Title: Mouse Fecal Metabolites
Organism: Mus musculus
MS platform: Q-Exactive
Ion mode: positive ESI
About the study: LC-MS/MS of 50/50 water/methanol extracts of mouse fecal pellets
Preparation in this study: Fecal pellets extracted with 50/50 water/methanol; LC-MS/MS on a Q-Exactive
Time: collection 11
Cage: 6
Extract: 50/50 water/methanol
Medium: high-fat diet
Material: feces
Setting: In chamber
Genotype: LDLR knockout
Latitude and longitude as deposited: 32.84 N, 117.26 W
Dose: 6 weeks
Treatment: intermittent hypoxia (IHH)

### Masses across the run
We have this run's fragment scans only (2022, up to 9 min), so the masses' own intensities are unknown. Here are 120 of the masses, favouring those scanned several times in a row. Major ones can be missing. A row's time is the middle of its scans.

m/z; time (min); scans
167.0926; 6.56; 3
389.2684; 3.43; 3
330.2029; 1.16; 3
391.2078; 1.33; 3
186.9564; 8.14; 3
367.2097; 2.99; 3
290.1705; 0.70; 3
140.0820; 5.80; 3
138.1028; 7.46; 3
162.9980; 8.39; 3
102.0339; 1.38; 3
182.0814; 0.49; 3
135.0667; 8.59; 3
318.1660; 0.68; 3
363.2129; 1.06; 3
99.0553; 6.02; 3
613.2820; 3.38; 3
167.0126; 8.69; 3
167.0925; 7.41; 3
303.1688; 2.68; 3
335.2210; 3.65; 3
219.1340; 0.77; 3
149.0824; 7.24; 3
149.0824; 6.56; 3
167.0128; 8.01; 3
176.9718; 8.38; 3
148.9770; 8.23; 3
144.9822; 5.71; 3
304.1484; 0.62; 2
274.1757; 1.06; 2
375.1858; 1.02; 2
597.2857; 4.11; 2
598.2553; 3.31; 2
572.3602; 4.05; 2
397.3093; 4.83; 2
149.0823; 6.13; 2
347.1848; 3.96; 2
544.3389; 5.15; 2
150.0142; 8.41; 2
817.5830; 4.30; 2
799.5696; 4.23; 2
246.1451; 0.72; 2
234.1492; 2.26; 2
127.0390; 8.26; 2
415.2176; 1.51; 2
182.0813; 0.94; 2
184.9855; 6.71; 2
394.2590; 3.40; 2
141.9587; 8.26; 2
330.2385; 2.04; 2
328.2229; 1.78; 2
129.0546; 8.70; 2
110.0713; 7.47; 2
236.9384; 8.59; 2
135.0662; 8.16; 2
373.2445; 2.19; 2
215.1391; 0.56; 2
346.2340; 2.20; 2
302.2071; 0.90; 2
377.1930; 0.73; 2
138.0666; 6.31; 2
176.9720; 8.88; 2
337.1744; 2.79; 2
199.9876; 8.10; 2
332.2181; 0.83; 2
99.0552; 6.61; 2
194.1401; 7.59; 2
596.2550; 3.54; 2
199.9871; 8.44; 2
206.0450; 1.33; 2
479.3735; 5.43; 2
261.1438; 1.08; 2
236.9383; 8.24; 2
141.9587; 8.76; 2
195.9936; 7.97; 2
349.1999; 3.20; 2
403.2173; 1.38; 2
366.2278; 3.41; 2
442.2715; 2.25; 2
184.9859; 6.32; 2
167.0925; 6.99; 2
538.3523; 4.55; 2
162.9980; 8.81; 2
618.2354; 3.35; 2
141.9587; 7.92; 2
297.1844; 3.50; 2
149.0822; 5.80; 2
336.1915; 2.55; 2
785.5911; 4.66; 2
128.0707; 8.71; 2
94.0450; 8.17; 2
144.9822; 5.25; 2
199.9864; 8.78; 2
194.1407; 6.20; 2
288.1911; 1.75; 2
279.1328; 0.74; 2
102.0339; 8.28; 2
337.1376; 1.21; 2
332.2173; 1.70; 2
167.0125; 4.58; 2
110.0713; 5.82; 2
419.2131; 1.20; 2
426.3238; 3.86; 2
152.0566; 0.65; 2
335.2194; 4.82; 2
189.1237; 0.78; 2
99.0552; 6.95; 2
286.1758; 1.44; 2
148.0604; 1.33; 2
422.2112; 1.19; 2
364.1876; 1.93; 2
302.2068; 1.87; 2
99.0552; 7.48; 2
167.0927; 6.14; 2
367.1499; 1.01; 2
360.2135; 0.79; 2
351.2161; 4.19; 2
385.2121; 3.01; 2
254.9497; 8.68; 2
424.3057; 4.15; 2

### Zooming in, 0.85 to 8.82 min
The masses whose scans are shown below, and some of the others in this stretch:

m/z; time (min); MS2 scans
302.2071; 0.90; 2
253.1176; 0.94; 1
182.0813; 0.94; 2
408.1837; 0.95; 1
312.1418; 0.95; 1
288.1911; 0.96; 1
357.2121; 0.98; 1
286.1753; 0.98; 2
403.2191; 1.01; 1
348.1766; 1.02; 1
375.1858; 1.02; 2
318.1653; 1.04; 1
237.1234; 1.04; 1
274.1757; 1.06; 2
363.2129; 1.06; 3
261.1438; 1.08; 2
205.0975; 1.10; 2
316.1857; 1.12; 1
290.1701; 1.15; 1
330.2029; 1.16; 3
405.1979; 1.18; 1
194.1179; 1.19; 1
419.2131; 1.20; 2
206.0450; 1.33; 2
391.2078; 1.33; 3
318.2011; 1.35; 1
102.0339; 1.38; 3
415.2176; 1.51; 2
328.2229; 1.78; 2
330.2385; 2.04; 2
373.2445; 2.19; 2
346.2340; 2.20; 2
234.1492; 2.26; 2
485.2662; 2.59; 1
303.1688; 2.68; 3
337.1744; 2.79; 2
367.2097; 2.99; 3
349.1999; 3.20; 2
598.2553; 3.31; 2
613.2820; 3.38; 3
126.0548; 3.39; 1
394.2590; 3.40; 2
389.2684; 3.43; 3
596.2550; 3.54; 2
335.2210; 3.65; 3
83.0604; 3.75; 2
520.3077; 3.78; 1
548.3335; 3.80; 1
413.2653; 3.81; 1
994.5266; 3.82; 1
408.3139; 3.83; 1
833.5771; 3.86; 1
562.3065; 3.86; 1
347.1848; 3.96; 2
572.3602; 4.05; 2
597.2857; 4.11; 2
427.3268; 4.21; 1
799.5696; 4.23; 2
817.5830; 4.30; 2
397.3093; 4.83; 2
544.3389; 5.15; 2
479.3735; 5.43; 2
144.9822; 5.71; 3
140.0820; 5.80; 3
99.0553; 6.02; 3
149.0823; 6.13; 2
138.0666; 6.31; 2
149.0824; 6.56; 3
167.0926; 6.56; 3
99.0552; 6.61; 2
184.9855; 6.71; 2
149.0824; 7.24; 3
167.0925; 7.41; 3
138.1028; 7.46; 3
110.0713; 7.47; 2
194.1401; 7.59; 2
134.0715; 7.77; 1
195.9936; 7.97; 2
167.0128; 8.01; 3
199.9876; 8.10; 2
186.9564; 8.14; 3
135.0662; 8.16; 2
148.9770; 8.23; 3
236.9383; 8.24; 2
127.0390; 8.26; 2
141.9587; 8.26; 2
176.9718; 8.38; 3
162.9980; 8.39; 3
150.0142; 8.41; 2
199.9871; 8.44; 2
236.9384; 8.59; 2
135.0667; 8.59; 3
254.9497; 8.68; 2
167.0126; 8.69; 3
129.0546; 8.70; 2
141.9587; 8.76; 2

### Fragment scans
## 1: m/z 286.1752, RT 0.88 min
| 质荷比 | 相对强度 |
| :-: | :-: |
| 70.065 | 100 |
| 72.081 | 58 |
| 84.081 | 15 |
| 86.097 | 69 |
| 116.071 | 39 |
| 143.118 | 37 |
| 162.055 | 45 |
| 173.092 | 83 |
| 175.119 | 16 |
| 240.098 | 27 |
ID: Likely formula C13H23N3O4 ([M+H]+, ion C13H24N3O4+). Confidence 0.95. Likely class: Carboxylic acids and derivatives.
Peak formulas, by exact mass: 173.092 C7H13N2O3+; 143.118 C7H15N2O+; 116.071 C5H10NO2+; 86.097 C5H12N+; 84.081 C5H10N+; 72.081 C4H10N+; 70.065 C4H8N+

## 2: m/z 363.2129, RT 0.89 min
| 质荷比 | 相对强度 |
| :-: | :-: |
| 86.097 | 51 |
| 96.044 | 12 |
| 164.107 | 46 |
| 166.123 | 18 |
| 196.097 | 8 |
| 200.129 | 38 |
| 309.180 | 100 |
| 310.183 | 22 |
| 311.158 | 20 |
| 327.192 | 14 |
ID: Likely formula C16H30N2O7 ([M+H]+, ion C16H31N2O7+). Confidence 0.97.
Peak formulas, by exact mass: 327.192 C16H27N2O5+ (2 H2O lost); 311.158 C15H23N2O5+; 309.180 C16H25N2O4+ (3 H2O lost); 200.129 C10H18NO3+; 196.097 C10H14NO3+; 166.123 C10H16NO+; 164.107 C10H14NO+; 96.044 C5H6NO+; 86.097 C5H12N+

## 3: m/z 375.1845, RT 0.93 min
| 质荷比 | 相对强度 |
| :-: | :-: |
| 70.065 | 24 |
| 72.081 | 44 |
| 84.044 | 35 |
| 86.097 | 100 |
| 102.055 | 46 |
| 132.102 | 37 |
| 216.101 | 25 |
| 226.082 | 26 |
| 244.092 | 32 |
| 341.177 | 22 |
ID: Likely formula C15H26N4O7 ([M+H]+, ion C15H27N4O7+). Confidence 0.97.
Peak formulas, by exact mass: 244.092 C9H14N3O5+; 226.082 C9H12N3O4+; 216.101 C13H14NO2+; 132.102 C6H14NO2+; 102.055 C4H8NO2+; 86.097 C5H12N+; 84.044 C4H6NO+; 72.081 C4H10N+; 70.065 C4H8N+
Chance of each structure for C15H26N4O7 [M+H]+: Glu-Asn-Ile, CCC(C)C(NC(=O)C(CC(N)=O)NC(=O)C(N)CCC(=O)O)C(=O)O, p=6%; Gln-Asp-Ile, CCC(C)C(NC(=O)C(CC(=O)O)NC(=O)C(N)CCC(N)=O)C(=O)O, p=4%; none of these, p=90%

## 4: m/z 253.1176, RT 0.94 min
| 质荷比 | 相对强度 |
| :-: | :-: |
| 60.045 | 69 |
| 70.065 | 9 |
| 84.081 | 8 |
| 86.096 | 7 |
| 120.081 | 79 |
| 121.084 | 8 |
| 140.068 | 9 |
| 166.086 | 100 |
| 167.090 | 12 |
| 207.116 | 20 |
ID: Level 2: Ser-phe | C12H16N2O4 | [M+H]+ | NC(CO)C(=O)NC(Cc1ccccc1)C(=O)O. (Organic acids and derivatives / Carboxylic acids and derivatives).
Peak formulas, by exact mass: 166.086 C9H12NO2+ (C3H5NO2 lost); 120.081 C8H10N+ phenylalanine immonium; 86.096 C5H12N+; 84.081 C5H10N+; 70.065 C4H8N+; 60.045 C2H6NO+

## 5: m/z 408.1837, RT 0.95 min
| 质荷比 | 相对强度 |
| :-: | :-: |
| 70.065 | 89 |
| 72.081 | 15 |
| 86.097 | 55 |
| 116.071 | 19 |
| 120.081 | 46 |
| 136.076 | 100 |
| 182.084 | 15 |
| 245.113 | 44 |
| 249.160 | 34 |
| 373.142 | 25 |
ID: By mass alone: 120.081 C8H10N+, 116.071 C5H10NO2+, 86.097 C5H12N+, 72.081 C4H10N+, 70.065 C4H8N+.

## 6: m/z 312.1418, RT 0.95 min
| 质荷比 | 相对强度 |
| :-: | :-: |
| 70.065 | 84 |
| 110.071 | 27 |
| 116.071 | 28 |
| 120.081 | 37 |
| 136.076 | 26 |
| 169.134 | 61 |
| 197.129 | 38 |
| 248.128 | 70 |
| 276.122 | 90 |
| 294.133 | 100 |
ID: Likely formula C15H21NO6 ([M+H]+, ion C15H22NO6+). Confidence 0.96.
Peak formulas, by exact mass: 294.133 C15H20NO5+ (H2O lost); 276.122 C15H18NO4+ (2 H2O lost); 248.128 C14H18NO3+ (CH2O2 + H2O lost); 136.076 C8H10NO+; 120.081 C8H10N+; 116.071 C5H10NO2+; 70.065 C4H8N+

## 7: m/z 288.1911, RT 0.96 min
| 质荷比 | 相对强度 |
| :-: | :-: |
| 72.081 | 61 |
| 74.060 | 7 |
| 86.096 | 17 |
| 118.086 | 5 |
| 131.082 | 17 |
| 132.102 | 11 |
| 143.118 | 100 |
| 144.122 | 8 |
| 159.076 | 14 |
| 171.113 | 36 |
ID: Likely formula C13H25N3O4 ([M+H]+, ion C13H26N3O4+). Confidence 1.00.
Peak formulas, by exact mass: 171.113 C8H15N2O2+; 159.076 C6H11N2O3+; 143.118 C7H15N2O+; 132.102 C6H14NO2+; 131.082 C5H11N2O2+; 118.086 C5H12NO2+; 86.096 C5H12N+; 74.060 C3H8NO+; 72.081 C4H10N+
Chance of each structure for C13H25N3O4 [M+H]+: Ala-Val-Val, CC(N)C(=O)NC(C(=O)NC(C(=O)O)C(C)C)C(C)C, p=35%; Val-Ala-Val, CC(NC(=O)C(N)C(C)C)C(=O)NC(C(=O)O)C(C)C, p=4%; none of these, p=61%

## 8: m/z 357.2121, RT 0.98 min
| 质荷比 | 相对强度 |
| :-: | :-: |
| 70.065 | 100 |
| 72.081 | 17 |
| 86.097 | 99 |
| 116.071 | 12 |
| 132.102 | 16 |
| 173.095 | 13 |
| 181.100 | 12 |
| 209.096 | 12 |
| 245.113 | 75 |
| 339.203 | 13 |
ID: Likely formula C16H28N4O5 ([M+H]+, ion C16H29N4O5+). Confidence 0.99.
Peak formulas, by exact mass: 339.203 C16H27N4O4+ (H2O lost); 245.113 C10H17N2O5+; 181.100 C14H13+; 132.102 C6H14NO2+; 116.071 C5H10NO2+; 86.097 C5H12N+; 72.081 C4H10N+; 70.065 C4H8N+

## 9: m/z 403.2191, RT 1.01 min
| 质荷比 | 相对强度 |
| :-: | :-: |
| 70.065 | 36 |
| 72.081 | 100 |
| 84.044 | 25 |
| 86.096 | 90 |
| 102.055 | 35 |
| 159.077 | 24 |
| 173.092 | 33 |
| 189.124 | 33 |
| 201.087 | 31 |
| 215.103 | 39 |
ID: Likely formula C17H30N4O7 ([M+H]+, ion C17H31N4O7+). Confidence 0.96.
Peak formulas, by exact mass: 215.103 C9H15N2O4+; 201.087 C8H13N2O4+; 189.124 C8H17N2O3+; 173.092 C7H13N2O3+; 159.077 C6H11N2O3+; 102.055 C4H8NO2+; 86.096 C5H12N+; 84.044 C4H6NO+; 72.081 C4H10N+; 70.065 C4H8N+

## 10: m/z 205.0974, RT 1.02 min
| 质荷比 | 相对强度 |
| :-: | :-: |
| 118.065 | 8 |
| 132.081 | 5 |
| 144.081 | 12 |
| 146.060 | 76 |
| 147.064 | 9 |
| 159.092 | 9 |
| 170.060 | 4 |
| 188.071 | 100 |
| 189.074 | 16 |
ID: Putatively Tryptophan (C11H12N2O2, [M+H]+): NC(Cc1c[nH]c2ccccc12)C(=O)O Alternative with the same formula: O=C(O)CNCc1c[nH]c2ccccc12.
Peak formulas, by exact mass: 188.071 C11H10NO2+ (NH3 lost); 170.060 C11H8NO+ (H2O + NH3 lost); 159.092 C10H11N2+ (CH2O2 lost); 146.060 C9H8NO+ (C2H5NO lost); 144.081 C10H10N+ (CH3NO2 lost); 132.081 C9H10N+ (C2H3NO2 lost); 118.065 C8H8N+ (C3H5NO2 lost)

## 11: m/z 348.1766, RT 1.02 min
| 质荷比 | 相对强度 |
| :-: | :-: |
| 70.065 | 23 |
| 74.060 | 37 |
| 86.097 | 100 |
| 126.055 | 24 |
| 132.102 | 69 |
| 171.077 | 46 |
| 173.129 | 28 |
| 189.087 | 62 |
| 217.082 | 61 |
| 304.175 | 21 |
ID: Likely formula C14H25N3O7 ([M+H]+, ion C14H26N3O7+). Confidence 1.00.
Peak formulas, by exact mass: 217.082 C8H13N2O5+; 189.087 C7H13N2O4+; 173.129 C8H17N2O2+; 171.077 C7H11N2O3+; 132.102 C6H14NO2+; 126.055 C6H8NO2+; 86.097 C5H12N+; 74.060 C3H8NO+; 70.065 C4H8N+

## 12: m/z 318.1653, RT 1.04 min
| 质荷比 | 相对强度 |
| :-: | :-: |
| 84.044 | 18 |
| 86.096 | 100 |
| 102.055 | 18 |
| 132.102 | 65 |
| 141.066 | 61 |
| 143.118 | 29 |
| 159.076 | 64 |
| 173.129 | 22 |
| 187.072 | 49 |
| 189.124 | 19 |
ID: Likely formula C13H23N3O6 ([M+H]+, ion C13H24N3O6+). Confidence 1.00.
Peak formulas, by exact mass: 189.124 C8H17N2O3+; 187.072 C7H11N2O4+; 173.129 C8H17N2O2+; 159.076 C6H11N2O3+; 143.118 C7H15N2O+; 141.066 C6H9N2O2+; 132.102 C6H14NO2+; 102.055 C4H8NO2+; 86.096 C5H12N+; 84.044 C4H6NO+

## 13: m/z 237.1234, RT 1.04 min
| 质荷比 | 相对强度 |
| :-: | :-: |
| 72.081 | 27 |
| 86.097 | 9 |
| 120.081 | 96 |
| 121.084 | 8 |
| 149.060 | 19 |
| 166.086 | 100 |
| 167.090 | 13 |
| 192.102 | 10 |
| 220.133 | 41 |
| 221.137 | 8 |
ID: Likely formula C12H16N2O3 ([M+H]+, ion C12H17N2O3+). Confidence 0.98.
Peak formulas, by exact mass: 192.102 C11H14NO2+ (CH3NO lost); 166.086 C9H12NO2+ (C3H5NO lost); 149.060 C9H9O2+ (C3H8N2O lost); 120.081 C8H10N+; 86.097 C5H12N+; 72.081 C4H10N+
Chance of each structure for C12H16N2O3 [M+H]+: Ala-phe, CC(N)C(=O)NC(Cc1ccccc1)C(=O)O, p=26%; beta-Ala-Phe, NCCC(=O)NC(Cc1ccccc1)C(=O)O, p=5%; 2-[[2-(methylamino)acetyl]amino]-3-phenylpropanoic acid, CNCC(=O)NC(Cc1ccccc1)C(=O)O (in silico), p=3%; none of these, p=66%

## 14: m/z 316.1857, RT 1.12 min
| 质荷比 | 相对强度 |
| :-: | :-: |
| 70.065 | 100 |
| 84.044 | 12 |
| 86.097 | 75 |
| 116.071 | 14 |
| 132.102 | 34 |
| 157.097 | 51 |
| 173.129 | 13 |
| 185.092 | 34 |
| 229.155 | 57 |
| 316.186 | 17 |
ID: Likely formula C14H25N3O5 ([M+H]+, ion C14H26N3O5+). Confidence 1.00. Likely class: Carboxylic acids and derivatives.
Peak formulas, by exact mass: 316.186 C14H26N3O5+ precursor; 229.155 C11H21N2O3+ (C3H5NO2 lost); 185.092 C8H13N2O3+; 173.129 C8H17N2O2+; 157.097 C7H13N2O2+; 132.102 C6H14NO2+; 116.071 C5H10NO2+; 86.097 C5H12N+; 84.044 C4H6NO+; 70.065 C4H8N+
Chance of each structure for C14H25N3O5 [M+H]+: Ser-Pro-Leu, CC(C)CC(NC(=O)C1CCCN1C(=O)C(N)CO)C(=O)O, p=12%; Ser-Pro-Ile, CCC(C)C(NC(=O)C1CCCN1C(=O)C(N)CO)C(=O)O, p=6%; none of these, p=82%

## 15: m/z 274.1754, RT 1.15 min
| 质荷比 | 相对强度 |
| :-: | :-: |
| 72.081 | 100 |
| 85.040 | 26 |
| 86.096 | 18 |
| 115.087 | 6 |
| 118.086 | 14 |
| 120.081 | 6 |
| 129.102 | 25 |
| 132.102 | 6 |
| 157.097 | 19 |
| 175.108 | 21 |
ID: Likely formula C12H23N3O4 ([M+H]+, ion C12H24N3O4+). Confidence 0.97.
Peak formulas, by exact mass: 175.108 C7H15N2O3+ (C5H9NO lost); 157.097 C7H13N2O2+; 132.102 C6H14NO2+; 129.102 C6H13N2O+; 120.081 C8H10N+; 118.086 C5H12NO2+; 115.087 C5H11N2O+; 86.096 C5H12N+; 85.040 C3H5N2O+; 72.081 C4H10N+
Chance of each structure for C12H23N3O4 [M+H]+: Val-Gly-Val, CC(C)C(N)C(=O)NCC(=O)NC(C(=O)O)C(C)C, p=39%; Gly-Val-Val, CC(C)C(NC(=O)C(NC(=O)CN)C(C)C)C(=O)O, p=4%; none of these, p=57%

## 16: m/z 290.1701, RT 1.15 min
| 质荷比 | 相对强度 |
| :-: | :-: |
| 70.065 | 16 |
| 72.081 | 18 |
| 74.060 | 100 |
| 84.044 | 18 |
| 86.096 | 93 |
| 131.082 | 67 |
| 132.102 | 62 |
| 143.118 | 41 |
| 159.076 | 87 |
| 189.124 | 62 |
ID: Likely formula C12H23N3O5 ([M+H]+, ion C12H24N3O5+). Confidence 1.00. Likely class: Carboxylic acids and derivatives.
Peak formulas, by exact mass: 189.124 C8H17N2O3+; 159.076 C6H11N2O3+; 143.118 C7H15N2O+; 132.102 C6H14NO2+; 131.082 C5H11N2O2+; 86.096 C5H12N+; 84.044 C4H6NO+; 74.060 C3H8NO+; 72.081 C4H10N+; 70.065 C4H8N+
Chance of each structure for C12H23N3O5 [M+H]+: Thr-Gly-Leu, CC(C)CC(NC(=O)CNC(=O)C(N)C(C)O)C(=O)O, p=29%; Thr-Gly-Ile, CCC(C)C(NC(=O)CNC(=O)C(N)C(C)O)C(=O)O, p=13%; none of these, p=58%

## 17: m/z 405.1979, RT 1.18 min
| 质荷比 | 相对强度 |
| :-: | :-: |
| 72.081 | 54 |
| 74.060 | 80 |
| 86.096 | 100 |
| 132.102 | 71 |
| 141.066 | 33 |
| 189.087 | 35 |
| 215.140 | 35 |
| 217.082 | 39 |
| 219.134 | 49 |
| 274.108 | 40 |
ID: Likely formula C16H28N4O8 ([M+H]+, ion C16H29N4O8+). Confidence 0.98. Likely class: Polypeptides.
Peak formulas, by exact mass: 274.108 C15H16NO4+; 219.134 C9H19N2O4+; 217.082 C8H13N2O5+; 215.140 C10H19N2O3+; 189.087 C7H13N2O4+; 141.066 C6H9N2O2+; 132.102 C6H14NO2+; 86.096 C5H12N+; 74.060 C3H8NO+; 72.081 C4H10N+

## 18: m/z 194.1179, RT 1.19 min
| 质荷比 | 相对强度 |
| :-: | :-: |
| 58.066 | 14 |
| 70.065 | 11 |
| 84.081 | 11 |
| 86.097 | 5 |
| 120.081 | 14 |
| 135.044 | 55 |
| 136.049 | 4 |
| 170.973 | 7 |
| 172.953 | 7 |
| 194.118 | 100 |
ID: Ion formula C11H16NO2+; adduct and structure open. Confidence 0.99.
Peak formulas, by exact mass: 194.118 C11H16NO2+ precursor; 135.044 C8H7O2+ (C3H9N lost); 120.081 C8H10N+ (C3H6O2 lost); 86.097 C5H12N+; 84.081 C5H10N+; 70.065 C4H8N+; 58.066 C3H8N+

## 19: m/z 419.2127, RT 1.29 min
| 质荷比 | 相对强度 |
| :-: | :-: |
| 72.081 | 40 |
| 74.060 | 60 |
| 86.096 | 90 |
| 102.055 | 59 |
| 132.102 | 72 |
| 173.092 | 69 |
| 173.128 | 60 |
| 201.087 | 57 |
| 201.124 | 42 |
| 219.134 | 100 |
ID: Likely formula C17H30N4O8 ([M+H]+, ion C17H31N4O8+). Confidence 0.99.
Peak formulas, by exact mass: 219.134 C9H19N2O4+; 201.124 C9H17N2O3+; 201.087 C8H13N2O4+; 173.128 C8H17N2O2+; 173.092 C7H13N2O3+; 132.102 C6H14NO2+; 102.055 C4H8NO2+; 86.096 C5H12N+; 74.060 C3H8NO+; 72.081 C4H10N+

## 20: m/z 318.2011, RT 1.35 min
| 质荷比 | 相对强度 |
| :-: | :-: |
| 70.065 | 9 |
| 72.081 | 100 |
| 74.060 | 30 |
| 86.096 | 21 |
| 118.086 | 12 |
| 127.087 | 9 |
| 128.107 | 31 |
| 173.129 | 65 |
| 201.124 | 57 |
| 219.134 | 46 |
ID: Likely formula C14H27N3O5 ([M+H]+, ion C14H28N3O5+). Confidence 1.00.
Peak formulas, by exact mass: 219.134 C9H19N2O4+ (C5H9NO lost); 201.124 C9H17N2O3+; 173.129 C8H17N2O2+; 128.107 C7H14NO+; 127.087 C6H11N2O+; 118.086 C5H12NO2+; 86.096 C5H12N+; 74.060 C3H8NO+; 72.081 C4H10N+; 70.065 C4H8N+
Chance of each structure for C14H27N3O5 [M+H]+: Val-Thr-Val, CC(C)C(N)C(=O)NC(C(=O)NC(C(=O)O)C(C)C)C(C)O, p=26%; none of these, p=74%

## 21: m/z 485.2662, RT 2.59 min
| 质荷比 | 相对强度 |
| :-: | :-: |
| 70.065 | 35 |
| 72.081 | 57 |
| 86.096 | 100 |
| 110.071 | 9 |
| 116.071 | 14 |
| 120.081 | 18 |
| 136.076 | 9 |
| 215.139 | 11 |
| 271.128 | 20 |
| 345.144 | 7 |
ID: By mass alone: 120.081 C8H10N+, 116.071 C5H10NO2+, 86.096 C5H12N+, 72.081 C4H10N+, 70.065 C4H8N+.

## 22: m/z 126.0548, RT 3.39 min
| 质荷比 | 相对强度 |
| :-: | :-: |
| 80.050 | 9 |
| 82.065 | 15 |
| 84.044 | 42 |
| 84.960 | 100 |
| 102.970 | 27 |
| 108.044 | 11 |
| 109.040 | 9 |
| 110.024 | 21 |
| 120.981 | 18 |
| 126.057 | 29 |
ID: Ion formula probably C6H8NO2+.

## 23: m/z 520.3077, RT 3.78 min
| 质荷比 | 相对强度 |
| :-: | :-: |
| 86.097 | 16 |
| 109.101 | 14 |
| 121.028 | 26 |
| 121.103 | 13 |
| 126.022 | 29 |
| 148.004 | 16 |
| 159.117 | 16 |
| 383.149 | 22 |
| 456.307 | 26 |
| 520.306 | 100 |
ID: [M+Na]+ of C27H47NO5S; best candidate, uncertain: CC(CCC(=O)NCCS(C)=O)C1CCC2C3C(O)CC4CC(O)CCC4(C)C3CC(O)C12C. Another ion of the same compound would help confirm this. Confidence 0.57.
Peak formulas, by exact mass: 520.306 C27H47NNaO5S+ precursor; 456.307 C26H43NNaO4+ (CH4OS lost); 159.117 C12H15+; 148.004 C2H7NNaO3S+; 126.022 C2H8NO3S+; 121.028 C7H5O2+; 109.101 C8H13+; 86.097 C5H12N+

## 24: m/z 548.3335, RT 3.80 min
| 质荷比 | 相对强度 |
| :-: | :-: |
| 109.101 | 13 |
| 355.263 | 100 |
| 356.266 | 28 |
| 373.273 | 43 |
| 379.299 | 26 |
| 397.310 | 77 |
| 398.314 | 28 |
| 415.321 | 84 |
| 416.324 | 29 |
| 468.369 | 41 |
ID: Mass differences fit HPO3 to 468.369. By mass alone: 109.101 C8H13+.

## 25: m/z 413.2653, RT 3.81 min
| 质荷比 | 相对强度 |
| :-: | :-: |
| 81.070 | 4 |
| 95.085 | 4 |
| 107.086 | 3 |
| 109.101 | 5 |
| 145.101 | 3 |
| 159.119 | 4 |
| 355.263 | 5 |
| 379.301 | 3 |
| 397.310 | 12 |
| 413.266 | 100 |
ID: By mass alone: 145.101 C11H13+, 109.101 C8H13+, 107.086 C8H11+, 95.085 C7H11+, 81.070 C6H9+.

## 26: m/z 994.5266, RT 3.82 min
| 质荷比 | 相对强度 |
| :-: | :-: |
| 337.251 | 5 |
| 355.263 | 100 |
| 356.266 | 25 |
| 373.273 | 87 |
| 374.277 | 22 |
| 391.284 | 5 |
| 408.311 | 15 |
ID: Ion formula probably C48H84NO16S2+. Another ion of the same compound would help confirm this. Confidence 0.88.
Peak formulas, by exact mass: 408.311 C24H42NO4+; 391.284 C24H39O4+; 373.273 C24H37O3+; 355.263 C24H35O2+; 337.251 C24H33O+

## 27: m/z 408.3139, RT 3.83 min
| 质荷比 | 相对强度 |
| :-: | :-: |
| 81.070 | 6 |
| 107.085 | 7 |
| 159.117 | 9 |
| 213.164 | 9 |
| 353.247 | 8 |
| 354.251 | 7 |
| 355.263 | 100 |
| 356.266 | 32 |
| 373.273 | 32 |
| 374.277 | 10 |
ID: [M+NH4]+ of C24H38O4; a weak lead is 7alpha-hydroxy-3-oxo-5beta-cholan-24-oate, CC(CCC(=O)O)C1CCC2C3C(O)CC4CC(=O)CCC4(C)C3CCC12C or something close to it. Confidence 0.68. Likely class: Steroids and steroid derivatives.
Peak formulas, by exact mass: 373.273 C24H37O3+ (H2O + NH3 lost); 355.263 C24H35O2+ (2 H2O + NH3 lost); 213.164 C16H21+; 159.117 C12H15+; 107.085 C8H11+; 81.070 C6H9+

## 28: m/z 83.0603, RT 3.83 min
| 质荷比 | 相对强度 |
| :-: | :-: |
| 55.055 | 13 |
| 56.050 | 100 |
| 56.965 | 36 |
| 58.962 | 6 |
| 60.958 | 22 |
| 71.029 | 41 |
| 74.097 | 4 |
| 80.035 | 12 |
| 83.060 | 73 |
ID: Ion formula C4H7N2+; adduct and structure open. This scan alone may not settle the call.

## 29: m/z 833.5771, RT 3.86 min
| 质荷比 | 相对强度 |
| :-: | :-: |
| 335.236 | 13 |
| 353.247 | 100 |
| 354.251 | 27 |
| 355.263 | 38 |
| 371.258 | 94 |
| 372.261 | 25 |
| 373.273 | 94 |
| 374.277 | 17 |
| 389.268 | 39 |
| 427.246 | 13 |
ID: No annotation.

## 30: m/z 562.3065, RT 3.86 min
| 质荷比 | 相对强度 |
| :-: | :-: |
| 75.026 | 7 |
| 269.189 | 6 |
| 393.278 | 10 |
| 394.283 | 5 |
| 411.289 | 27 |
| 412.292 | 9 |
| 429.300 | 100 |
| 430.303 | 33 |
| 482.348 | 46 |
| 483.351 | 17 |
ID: Ion formula probably C27H48NO9S+. This scan alone may not settle the call.

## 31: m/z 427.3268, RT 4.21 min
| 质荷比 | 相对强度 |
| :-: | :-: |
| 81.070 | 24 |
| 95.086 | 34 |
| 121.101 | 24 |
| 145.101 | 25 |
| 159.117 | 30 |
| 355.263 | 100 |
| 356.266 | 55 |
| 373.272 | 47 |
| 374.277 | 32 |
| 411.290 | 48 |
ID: Ion formula probably C24H44NO5+. What was isolated is the M+1 isotope of that ion. Confidence 0.83.

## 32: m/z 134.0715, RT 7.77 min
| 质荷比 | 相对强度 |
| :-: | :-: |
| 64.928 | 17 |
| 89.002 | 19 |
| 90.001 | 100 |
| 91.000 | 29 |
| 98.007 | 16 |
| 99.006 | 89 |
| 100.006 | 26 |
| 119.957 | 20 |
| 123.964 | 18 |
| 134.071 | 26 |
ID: Ion formula C7H8N3+; adduct and structure open. This scan alone may not settle the call. Some main peaks are unassigned, so the spectrum may be mixed.

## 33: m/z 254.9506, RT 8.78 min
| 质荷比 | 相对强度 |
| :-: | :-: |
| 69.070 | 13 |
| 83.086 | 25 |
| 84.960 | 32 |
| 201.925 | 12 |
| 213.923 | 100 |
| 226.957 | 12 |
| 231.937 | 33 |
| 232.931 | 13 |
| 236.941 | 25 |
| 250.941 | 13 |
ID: Likely inorganic or metal-containing ion. Confidence 0.80.

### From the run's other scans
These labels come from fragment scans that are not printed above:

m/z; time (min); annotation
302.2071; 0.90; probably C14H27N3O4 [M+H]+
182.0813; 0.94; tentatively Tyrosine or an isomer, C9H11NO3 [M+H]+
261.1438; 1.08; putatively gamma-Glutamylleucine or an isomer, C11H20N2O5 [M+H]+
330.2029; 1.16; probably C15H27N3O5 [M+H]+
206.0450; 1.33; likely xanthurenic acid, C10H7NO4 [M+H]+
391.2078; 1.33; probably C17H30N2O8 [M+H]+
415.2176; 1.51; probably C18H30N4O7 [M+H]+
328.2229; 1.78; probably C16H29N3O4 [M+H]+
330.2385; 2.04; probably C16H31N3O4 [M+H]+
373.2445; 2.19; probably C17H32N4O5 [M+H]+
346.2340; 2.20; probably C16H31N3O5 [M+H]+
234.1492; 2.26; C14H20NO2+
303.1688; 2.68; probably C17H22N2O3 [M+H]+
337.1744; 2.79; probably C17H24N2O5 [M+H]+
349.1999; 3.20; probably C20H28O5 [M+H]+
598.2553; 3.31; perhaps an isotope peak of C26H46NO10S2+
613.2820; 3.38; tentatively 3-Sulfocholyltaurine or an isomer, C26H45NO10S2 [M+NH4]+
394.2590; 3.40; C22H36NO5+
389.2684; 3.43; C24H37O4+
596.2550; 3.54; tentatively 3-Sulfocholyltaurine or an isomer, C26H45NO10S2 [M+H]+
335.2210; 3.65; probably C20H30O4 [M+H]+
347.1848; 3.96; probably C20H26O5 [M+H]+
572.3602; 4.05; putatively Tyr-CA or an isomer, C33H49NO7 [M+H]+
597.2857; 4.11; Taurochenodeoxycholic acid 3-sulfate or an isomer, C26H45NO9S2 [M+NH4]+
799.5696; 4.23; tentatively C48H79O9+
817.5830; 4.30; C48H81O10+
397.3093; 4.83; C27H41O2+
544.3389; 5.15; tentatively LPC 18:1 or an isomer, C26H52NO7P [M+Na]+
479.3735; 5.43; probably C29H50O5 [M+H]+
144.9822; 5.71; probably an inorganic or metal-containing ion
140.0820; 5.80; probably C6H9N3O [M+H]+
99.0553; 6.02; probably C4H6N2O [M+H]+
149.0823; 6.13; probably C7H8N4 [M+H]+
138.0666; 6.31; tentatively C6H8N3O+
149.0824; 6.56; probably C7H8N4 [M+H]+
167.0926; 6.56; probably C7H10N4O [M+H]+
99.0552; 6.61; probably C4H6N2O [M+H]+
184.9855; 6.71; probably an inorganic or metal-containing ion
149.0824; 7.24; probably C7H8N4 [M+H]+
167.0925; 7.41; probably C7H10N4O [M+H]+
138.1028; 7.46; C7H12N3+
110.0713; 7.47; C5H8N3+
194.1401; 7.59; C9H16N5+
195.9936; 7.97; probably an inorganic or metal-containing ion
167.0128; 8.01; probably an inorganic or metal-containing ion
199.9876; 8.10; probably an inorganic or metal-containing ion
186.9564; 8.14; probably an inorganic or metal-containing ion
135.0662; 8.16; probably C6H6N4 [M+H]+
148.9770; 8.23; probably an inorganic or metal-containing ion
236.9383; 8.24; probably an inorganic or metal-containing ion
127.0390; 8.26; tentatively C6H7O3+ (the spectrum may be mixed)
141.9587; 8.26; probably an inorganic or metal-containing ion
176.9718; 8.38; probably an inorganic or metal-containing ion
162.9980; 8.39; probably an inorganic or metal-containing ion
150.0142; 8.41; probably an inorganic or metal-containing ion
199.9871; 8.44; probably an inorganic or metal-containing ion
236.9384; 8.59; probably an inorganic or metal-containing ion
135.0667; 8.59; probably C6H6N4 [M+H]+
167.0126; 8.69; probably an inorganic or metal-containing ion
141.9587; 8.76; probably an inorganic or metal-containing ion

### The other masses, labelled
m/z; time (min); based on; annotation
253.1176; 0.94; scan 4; putatively Ser-phe, C12H16N2O4 [M+H]+
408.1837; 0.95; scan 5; not assigned
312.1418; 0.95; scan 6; probably C15H21NO6 [M+H]+
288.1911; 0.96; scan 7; probably C13H25N3O4 [M+H]+
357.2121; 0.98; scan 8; probably C16H28N4O5 [M+H]+
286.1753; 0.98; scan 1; probably C13H23N3O4 [M+H]+
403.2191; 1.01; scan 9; probably C17H30N4O7 [M+H]+
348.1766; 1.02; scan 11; probably C14H25N3O7 [M+H]+
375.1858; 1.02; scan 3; probably C15H26N4O7 [M+H]+
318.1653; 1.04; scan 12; probably C13H23N3O6 [M+H]+
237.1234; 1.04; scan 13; probably C12H16N2O3 [M+H]+
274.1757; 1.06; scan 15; probably C12H23N3O4 [M+H]+
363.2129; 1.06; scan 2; probably C16H30N2O7 [M+H]+
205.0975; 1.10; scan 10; putatively Tryptophan or an isomer, C11H12N2O2 [M+H]+
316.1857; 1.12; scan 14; probably C14H25N3O5 [M+H]+
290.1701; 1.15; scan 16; probably C12H23N3O5 [M+H]+
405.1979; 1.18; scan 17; probably C16H28N4O8 [M+H]+
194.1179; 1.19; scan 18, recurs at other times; C11H16NO2+ (perhaps background, or a peak's tail)
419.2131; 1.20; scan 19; probably C17H30N4O8 [M+H]+
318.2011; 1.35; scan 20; probably C14H27N3O5 [M+H]+
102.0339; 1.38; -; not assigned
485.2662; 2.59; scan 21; not assigned
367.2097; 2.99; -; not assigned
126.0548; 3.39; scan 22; tentatively C6H8NO2+
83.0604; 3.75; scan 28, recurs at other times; probably C4H7N2+ (perhaps background, or a peak's tail)
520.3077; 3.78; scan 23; tentatively CC(CCC(=O)NCCS(C)=O)C1CCC2C3C(O)CC4CC(O)CCC4(C)C3CC(O)C12C, C27H47NO5S [M+Na]+
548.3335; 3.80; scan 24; not assigned
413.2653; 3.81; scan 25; not assigned
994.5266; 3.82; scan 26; tentatively C48H84NO16S2+
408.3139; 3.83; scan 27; tentatively 7alpha-hydroxy-3-oxo-5beta-cholan-24-oate or an isomer, C24H38O4 [M+NH4]+
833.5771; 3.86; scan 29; not assigned
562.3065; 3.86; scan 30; tentatively C27H48NO9S+
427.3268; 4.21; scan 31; perhaps an isotope peak of C24H44NO5+
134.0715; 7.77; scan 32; probably C7H8N3+ (the spectrum may be mixed)
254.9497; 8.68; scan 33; probably an inorganic or metal-containing ion
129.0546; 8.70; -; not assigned